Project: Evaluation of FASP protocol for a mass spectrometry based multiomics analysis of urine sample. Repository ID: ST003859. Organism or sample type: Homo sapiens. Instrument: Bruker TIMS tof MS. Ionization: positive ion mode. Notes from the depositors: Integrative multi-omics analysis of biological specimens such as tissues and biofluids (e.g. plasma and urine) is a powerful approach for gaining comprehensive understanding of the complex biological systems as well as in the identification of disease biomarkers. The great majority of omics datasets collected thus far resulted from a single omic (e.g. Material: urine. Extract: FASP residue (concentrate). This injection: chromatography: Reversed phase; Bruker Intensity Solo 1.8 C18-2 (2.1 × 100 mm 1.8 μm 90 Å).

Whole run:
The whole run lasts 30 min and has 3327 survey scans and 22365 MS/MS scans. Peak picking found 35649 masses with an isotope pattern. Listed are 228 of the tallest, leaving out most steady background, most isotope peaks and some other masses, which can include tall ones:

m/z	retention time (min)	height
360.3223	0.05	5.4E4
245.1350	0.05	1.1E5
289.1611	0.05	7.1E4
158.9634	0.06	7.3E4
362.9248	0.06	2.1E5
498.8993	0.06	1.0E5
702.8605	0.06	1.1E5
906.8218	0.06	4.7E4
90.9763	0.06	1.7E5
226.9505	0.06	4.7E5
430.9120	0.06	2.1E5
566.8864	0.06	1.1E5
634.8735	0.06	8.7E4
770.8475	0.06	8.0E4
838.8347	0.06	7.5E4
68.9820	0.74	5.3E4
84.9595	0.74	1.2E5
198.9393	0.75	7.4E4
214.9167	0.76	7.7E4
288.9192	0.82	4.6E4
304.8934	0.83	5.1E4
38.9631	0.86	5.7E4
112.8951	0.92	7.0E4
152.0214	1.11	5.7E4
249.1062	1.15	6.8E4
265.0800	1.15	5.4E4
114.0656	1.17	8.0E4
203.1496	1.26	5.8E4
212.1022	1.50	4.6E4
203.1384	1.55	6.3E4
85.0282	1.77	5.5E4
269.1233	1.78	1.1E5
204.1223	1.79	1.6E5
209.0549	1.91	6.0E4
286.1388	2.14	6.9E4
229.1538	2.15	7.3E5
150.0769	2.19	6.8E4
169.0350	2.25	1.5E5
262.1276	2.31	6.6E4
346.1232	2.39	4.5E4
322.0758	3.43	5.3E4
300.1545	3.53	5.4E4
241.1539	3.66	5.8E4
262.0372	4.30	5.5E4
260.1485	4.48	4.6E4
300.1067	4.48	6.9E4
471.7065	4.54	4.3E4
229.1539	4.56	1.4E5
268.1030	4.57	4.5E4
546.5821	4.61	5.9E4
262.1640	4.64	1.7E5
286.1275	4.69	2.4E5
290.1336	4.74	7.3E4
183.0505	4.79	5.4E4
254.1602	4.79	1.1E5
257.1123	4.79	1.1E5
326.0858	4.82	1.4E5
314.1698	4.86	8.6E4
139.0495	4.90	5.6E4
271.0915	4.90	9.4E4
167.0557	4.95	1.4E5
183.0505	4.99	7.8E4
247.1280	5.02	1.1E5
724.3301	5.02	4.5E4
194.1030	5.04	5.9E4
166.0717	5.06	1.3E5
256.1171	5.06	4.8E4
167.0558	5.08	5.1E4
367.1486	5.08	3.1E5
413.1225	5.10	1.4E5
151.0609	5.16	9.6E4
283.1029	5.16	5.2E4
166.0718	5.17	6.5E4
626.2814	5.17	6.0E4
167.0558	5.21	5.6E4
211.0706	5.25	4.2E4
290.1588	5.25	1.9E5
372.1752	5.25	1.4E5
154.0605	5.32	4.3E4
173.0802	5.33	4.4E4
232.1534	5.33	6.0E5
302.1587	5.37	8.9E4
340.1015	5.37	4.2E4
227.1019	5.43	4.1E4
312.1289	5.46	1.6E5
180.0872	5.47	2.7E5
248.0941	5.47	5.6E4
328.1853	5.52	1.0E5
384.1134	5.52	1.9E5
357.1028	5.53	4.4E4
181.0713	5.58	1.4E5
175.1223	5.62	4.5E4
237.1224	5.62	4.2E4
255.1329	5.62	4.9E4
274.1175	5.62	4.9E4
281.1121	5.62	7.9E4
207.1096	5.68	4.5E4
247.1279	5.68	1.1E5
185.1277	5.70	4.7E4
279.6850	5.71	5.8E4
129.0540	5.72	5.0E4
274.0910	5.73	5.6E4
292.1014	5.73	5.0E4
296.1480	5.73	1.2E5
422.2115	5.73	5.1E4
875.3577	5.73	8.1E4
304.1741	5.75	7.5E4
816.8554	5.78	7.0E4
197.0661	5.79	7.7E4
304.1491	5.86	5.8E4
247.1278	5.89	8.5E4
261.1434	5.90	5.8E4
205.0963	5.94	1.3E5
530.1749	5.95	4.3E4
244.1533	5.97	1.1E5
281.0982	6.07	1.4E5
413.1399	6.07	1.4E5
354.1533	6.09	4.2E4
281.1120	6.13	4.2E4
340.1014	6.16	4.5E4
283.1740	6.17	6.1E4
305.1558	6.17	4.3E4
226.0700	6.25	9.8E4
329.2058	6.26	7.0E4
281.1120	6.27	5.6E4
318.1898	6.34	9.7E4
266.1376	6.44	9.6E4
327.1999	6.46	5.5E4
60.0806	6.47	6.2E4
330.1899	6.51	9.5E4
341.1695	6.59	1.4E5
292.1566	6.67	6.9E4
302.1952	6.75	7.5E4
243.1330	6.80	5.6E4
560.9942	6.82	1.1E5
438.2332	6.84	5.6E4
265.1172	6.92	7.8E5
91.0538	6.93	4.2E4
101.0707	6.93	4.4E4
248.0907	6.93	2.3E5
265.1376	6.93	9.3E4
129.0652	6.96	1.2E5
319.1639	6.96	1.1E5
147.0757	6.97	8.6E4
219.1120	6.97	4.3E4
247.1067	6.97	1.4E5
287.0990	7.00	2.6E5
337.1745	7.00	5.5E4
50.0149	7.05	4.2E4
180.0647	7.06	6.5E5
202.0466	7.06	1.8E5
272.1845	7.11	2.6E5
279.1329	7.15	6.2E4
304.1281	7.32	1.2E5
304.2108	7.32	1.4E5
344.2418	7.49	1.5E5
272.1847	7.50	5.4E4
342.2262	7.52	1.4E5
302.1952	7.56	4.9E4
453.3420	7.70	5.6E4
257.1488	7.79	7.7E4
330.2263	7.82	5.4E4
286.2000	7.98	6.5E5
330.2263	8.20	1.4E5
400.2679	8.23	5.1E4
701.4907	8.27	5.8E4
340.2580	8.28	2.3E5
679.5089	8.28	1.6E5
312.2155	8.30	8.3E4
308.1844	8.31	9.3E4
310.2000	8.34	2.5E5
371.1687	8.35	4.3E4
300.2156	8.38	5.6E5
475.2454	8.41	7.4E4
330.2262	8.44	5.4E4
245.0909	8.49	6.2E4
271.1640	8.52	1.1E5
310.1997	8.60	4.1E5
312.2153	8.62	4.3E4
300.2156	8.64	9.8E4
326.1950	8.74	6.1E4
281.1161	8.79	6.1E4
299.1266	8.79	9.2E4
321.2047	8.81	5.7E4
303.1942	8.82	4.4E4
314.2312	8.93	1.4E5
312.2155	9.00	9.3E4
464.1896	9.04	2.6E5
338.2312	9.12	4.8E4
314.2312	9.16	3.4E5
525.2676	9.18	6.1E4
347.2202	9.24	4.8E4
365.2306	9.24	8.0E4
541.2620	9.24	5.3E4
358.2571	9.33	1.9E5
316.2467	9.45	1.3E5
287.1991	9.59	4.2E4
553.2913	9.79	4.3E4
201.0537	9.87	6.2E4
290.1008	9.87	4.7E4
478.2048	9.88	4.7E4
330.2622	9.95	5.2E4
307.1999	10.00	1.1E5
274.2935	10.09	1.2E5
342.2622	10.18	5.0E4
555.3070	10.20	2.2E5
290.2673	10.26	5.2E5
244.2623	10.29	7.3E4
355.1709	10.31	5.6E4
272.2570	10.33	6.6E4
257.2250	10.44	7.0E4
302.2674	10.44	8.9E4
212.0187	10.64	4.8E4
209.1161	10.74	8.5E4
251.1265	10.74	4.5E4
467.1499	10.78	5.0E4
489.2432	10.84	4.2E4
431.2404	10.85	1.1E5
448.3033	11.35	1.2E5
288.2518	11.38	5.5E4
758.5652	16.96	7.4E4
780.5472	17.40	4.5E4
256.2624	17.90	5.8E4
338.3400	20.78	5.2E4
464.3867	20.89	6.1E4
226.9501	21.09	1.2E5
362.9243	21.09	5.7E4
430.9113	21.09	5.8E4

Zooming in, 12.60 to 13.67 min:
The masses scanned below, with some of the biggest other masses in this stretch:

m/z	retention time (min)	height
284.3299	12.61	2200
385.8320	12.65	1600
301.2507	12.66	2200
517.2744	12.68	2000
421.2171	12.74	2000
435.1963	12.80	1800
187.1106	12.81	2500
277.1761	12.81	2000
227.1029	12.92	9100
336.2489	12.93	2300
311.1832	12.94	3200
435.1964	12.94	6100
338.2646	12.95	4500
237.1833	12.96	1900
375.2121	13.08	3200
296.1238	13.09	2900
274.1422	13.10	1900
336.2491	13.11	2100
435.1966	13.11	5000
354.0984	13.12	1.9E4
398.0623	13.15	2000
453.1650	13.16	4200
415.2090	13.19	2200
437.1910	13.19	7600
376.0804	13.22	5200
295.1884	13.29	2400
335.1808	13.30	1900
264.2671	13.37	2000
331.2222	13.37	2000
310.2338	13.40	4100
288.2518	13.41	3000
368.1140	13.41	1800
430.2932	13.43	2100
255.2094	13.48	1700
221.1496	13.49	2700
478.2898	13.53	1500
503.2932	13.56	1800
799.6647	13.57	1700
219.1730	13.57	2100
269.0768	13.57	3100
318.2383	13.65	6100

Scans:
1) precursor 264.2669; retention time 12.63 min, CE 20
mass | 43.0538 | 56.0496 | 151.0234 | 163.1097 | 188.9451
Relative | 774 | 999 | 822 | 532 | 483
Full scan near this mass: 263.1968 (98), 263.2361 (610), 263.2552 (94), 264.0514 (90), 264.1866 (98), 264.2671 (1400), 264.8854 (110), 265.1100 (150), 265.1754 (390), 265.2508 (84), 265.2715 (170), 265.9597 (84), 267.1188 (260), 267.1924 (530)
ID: Tentative composition C18H34N+. May be an in-source fragment. Much of the strong signal is not assigned to this ion.

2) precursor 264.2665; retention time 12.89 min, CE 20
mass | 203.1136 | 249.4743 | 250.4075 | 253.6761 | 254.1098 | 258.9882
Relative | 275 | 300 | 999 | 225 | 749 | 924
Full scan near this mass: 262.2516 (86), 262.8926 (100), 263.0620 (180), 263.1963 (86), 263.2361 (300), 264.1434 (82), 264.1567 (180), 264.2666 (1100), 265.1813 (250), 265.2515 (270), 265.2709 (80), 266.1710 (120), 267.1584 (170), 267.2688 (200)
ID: Tentative composition C18H34N+. May be an in-source fragment. Much of the strong signal is not assigned to this ion.

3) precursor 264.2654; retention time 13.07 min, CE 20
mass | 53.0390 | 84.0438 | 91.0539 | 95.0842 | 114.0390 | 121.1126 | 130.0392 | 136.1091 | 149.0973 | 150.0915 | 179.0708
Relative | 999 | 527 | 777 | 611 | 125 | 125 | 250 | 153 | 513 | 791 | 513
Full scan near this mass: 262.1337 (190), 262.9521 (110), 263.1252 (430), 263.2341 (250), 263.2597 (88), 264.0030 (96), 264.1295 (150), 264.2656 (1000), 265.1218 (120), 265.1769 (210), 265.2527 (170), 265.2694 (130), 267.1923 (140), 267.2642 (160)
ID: Low-mass fragments fit 53.0390 C4H5+.

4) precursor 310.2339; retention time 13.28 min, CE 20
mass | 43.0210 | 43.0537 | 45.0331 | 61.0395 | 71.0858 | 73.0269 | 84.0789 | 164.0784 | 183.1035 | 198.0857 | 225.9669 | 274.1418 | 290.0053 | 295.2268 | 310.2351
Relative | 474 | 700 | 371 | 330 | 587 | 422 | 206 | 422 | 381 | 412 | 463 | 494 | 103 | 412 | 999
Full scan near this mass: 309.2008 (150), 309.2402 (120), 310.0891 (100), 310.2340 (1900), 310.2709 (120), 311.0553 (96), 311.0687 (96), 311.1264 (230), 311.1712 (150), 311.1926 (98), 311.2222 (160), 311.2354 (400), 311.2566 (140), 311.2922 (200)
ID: The ion is C16H33NNaO3+. Another ion of the same compound would help confirm this.

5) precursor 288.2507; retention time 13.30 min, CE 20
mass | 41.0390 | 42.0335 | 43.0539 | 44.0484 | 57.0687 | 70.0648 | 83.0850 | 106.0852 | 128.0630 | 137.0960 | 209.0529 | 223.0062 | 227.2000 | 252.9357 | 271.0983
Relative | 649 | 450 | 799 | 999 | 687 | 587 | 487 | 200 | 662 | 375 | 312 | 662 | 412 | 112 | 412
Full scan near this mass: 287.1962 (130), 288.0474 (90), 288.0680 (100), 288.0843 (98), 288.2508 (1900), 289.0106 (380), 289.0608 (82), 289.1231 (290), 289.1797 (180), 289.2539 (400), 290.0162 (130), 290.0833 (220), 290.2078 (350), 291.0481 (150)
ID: The ion is C16H34NO3+. This scan alone may not settle the call. Confidence 0.94.
Annotated peaks:
  227.2000 C14H27O2+
  137.0960 C9H13O+
  106.0852 C4H12NO2+
  83.0850 C6H11+
  70.0648 C4H8N+
  57.0687 C4H9+
  44.0484 C2H6N+
  43.0539 C3H7+
  42.0335 C2H4N+
  41.0390 C3H5+

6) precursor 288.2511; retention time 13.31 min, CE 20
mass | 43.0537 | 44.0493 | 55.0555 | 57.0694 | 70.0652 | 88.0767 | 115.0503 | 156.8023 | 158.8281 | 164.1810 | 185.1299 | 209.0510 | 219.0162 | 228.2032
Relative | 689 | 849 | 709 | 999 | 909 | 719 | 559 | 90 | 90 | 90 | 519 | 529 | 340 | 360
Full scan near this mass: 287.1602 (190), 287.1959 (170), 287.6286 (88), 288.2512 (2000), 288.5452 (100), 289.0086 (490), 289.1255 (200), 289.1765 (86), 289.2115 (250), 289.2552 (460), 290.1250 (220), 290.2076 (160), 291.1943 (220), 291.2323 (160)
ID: The ion is C16H34NO3+. This scan alone may not settle the call.

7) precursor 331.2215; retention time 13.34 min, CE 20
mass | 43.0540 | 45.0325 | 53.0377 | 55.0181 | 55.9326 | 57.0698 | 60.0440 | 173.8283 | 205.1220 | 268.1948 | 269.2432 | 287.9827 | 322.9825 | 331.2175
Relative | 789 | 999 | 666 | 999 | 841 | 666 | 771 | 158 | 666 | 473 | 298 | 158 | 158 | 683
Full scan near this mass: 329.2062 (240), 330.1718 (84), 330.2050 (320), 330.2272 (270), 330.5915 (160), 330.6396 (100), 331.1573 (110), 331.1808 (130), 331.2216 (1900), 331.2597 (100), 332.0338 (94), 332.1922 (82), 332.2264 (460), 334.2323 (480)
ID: Low-mass fragments fit 60.0440 C2H6NO+, 57.0698 C4H9+, 55.0181 C3H3O+, 43.0540 C3H7+.

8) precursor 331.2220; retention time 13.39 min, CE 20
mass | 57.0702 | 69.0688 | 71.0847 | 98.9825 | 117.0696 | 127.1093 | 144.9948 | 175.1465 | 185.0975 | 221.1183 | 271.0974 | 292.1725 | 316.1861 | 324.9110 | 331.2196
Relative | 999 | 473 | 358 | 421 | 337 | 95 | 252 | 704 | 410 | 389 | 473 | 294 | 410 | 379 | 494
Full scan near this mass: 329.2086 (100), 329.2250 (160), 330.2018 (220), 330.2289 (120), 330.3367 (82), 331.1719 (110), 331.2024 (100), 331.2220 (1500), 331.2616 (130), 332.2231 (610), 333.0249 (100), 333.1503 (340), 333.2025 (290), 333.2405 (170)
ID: Low-mass fragments fit 117.0696 C9H9+, 71.0847 C5H11+, 57.0702 C4H9+.

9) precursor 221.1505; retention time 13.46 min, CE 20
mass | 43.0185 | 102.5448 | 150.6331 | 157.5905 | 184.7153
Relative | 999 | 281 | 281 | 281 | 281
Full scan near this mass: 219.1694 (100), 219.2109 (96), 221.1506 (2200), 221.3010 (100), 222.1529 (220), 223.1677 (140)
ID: Tentative composition C12H22NaO2+. This scan alone may not settle the call. Much of the strong signal is not assigned to this ion.

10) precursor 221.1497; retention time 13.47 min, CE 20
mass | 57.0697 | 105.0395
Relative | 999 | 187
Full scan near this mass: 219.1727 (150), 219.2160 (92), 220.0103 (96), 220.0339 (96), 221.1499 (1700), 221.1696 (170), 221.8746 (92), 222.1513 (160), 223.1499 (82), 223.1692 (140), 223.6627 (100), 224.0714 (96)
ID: Tentative composition C12H22NaO2+. This scan alone may not settle the call. Confidence 0.74.
Annotated peaks:
  57.0697 C4H9+

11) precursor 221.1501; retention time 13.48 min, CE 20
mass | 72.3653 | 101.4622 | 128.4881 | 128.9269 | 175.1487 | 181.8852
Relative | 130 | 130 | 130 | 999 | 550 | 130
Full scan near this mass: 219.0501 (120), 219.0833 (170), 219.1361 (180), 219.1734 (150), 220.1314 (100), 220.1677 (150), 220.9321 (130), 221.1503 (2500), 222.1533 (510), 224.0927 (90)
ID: Tentative composition C12H22NaO2+. This scan alone may not settle the call. Much of the strong signal is not assigned to this ion.

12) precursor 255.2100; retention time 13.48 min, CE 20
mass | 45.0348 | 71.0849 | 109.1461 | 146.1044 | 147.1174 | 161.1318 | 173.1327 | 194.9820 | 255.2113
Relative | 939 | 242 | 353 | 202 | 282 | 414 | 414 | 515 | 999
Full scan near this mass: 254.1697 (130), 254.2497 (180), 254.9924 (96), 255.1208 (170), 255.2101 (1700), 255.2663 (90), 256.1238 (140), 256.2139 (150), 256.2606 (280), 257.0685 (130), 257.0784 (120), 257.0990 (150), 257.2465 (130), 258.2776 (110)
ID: Low-mass fragments fit 161.1318 C12H17+, 71.0849 C5H11+.

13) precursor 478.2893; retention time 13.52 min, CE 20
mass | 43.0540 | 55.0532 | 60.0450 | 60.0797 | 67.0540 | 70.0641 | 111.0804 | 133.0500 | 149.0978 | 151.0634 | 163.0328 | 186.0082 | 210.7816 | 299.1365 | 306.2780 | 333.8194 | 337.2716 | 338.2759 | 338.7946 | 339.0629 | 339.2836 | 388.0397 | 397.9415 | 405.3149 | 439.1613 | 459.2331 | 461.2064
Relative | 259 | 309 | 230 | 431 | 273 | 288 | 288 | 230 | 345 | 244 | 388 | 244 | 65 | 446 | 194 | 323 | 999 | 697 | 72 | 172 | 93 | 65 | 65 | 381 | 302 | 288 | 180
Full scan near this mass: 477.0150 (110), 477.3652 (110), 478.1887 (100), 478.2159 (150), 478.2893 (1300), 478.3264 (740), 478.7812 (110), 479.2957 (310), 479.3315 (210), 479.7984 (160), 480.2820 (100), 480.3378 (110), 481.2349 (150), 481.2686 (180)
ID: [M+H]+ of LPE 18:2, C23H44NO7P (rule-based lipid annotation).
Annotated peaks:
  337.2716 C21H37O3+
  306.2780 C20H36NO+
  111.0804 C7H11O+
  70.0641 C4H8N+
  67.0540 C5H7+
  60.0450 C2H6NO+
  55.0532 C4H7+
  43.0540 C3H7+

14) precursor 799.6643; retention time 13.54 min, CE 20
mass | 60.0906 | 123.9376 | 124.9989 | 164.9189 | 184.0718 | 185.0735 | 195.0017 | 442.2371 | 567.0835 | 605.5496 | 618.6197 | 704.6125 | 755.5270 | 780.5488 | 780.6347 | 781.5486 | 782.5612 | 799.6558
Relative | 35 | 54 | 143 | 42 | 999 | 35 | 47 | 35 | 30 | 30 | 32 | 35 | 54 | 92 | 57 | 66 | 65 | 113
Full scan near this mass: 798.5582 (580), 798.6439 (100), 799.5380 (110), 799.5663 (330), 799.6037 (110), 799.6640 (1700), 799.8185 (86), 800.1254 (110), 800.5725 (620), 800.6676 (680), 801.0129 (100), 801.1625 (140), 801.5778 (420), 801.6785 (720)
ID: Lipid: SM 41:2;O2 (C46H91N2O6P, [M+H]+).
Annotated peaks:
  184.0718 C5H15NO4P+
  124.9989 C2H6O4P+

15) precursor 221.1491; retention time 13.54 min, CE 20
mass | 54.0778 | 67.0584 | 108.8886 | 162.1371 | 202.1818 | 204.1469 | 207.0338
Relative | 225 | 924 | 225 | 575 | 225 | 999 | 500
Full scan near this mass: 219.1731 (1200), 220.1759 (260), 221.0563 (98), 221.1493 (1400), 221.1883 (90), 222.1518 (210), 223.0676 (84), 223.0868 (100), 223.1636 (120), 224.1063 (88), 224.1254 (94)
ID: Tentative composition C12H22NaO2+. This scan alone may not settle the call. Much of the strong signal is not assigned to this ion.

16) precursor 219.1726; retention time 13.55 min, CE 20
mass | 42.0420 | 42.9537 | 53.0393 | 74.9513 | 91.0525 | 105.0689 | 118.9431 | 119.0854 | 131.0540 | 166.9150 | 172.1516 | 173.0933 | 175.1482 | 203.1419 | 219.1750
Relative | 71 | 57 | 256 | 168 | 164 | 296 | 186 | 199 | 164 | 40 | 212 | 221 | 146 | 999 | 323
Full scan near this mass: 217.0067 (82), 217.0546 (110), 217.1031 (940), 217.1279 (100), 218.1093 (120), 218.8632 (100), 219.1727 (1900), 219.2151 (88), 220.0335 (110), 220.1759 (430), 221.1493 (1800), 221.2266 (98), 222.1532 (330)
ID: Tentative composition C15H23O+. Confidence 0.50.
Annotated peaks:
  219.1750 C15H23O+ (precursor)
  203.1419 C14H19O+
  175.1482 C13H19+
  119.0854 C9H11+
  105.0689 C8H9+
  53.0393 C4H5+

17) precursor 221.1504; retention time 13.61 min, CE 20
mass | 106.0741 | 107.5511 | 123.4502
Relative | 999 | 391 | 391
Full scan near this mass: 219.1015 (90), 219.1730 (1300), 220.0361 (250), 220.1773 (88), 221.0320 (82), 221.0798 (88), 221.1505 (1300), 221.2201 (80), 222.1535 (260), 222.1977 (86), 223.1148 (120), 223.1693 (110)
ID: Tentative composition C12H22NaO2+. This scan alone may not settle the call. Confidence 0.74.

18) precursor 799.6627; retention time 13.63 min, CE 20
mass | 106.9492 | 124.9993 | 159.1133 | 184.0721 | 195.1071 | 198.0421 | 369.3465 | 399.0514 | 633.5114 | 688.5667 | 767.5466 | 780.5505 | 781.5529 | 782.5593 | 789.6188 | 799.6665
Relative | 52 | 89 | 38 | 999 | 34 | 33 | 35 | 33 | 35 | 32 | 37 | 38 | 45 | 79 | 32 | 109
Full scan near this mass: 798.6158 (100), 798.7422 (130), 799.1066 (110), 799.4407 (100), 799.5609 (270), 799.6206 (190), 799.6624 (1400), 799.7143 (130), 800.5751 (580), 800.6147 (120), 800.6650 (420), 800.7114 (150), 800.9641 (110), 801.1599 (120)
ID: sphingomyelin; SM 41:2;O2; C46H91N2O6P; [M+H]+. Only the total of carbons and double bonds is known.
Annotated peaks:
  799.6665 C46H92N2O6P+ (precursor)
  184.0721 C5H15NO4P+
  124.9993 C2H6O4P+

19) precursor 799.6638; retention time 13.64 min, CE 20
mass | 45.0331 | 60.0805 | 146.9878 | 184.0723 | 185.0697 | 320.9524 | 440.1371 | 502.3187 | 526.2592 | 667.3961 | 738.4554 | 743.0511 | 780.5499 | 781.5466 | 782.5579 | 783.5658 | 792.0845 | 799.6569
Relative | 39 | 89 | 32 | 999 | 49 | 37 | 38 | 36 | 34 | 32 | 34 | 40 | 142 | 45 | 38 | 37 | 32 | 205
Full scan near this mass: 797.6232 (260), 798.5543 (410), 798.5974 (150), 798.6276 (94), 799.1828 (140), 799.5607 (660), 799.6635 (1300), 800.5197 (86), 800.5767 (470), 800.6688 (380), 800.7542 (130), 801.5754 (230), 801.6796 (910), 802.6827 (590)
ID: Lipid SM 41:2;O2 (C46H91N2O6P, [M+H]+); chains and positions are not fixed. Confidence 0.94.
Annotated peaks:
  799.6569 C46H92N2O6P+ (precursor)
  185.0697 C11H9N2O+
  184.0723 C5H15NO4P+
  60.0805 C3H10N+

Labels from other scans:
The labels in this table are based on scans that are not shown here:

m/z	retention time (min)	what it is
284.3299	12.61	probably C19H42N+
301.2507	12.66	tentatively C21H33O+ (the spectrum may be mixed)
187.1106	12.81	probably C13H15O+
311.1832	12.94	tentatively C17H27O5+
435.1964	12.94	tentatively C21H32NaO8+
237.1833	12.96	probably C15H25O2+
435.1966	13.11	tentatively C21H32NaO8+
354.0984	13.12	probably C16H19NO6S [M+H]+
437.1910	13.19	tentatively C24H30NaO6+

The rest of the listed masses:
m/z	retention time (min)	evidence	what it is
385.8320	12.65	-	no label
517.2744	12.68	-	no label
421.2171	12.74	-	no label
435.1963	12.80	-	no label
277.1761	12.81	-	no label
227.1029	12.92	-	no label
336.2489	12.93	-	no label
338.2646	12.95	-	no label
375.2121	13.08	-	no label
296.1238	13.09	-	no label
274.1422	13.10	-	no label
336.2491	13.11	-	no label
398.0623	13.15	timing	probably [M+2Na-H]+ of the molecule that gives 354.0984 (C16H19NO6S)
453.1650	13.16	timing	probably [M+K]+ of the molecule that gives 437.1910 (tentatively C24H30O6)
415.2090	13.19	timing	probably [M+H]+ of the molecule that gives 437.1910 (tentatively C24H30O6)
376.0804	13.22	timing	probably [M+Na]+ of the molecule that gives 354.0984 (C16H19NO6S)
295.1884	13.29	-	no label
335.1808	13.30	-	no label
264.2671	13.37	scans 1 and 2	tentatively C18H34N+ (the spectrum may be mixed)
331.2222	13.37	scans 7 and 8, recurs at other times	no label (perhaps background, or a peak's tail)
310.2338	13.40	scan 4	probably C16H33NNaO3+
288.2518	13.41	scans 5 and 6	probably C16H34NO3+
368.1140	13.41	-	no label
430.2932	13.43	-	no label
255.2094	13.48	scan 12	no label
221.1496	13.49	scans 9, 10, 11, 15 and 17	tentatively C12H22NaO2+ (the spectrum may be mixed)
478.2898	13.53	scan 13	LPE 18:2, C23H44NO7P [M+H]+
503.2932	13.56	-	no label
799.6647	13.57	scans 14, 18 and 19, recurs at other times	SM 41:2;O2, C46H91N2O6P [M+H]+ (perhaps background, or a peak's tail)
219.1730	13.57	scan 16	tentatively C15H23O+
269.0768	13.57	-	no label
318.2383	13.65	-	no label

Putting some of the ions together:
- At 13.12 min, 3 masses probably come from one molecule, C16H19NO6S: 354.0984 [M+H]+, 376.0804 [M+Na]+ and 398.0623 [M+2Na-H]+.
- At 13.19 min, 3 masses probably come from one molecule, C24H30O6: 437.1910 [M+Na]+, 415.2090 [M+H]+ and 453.1650 [M+K]+.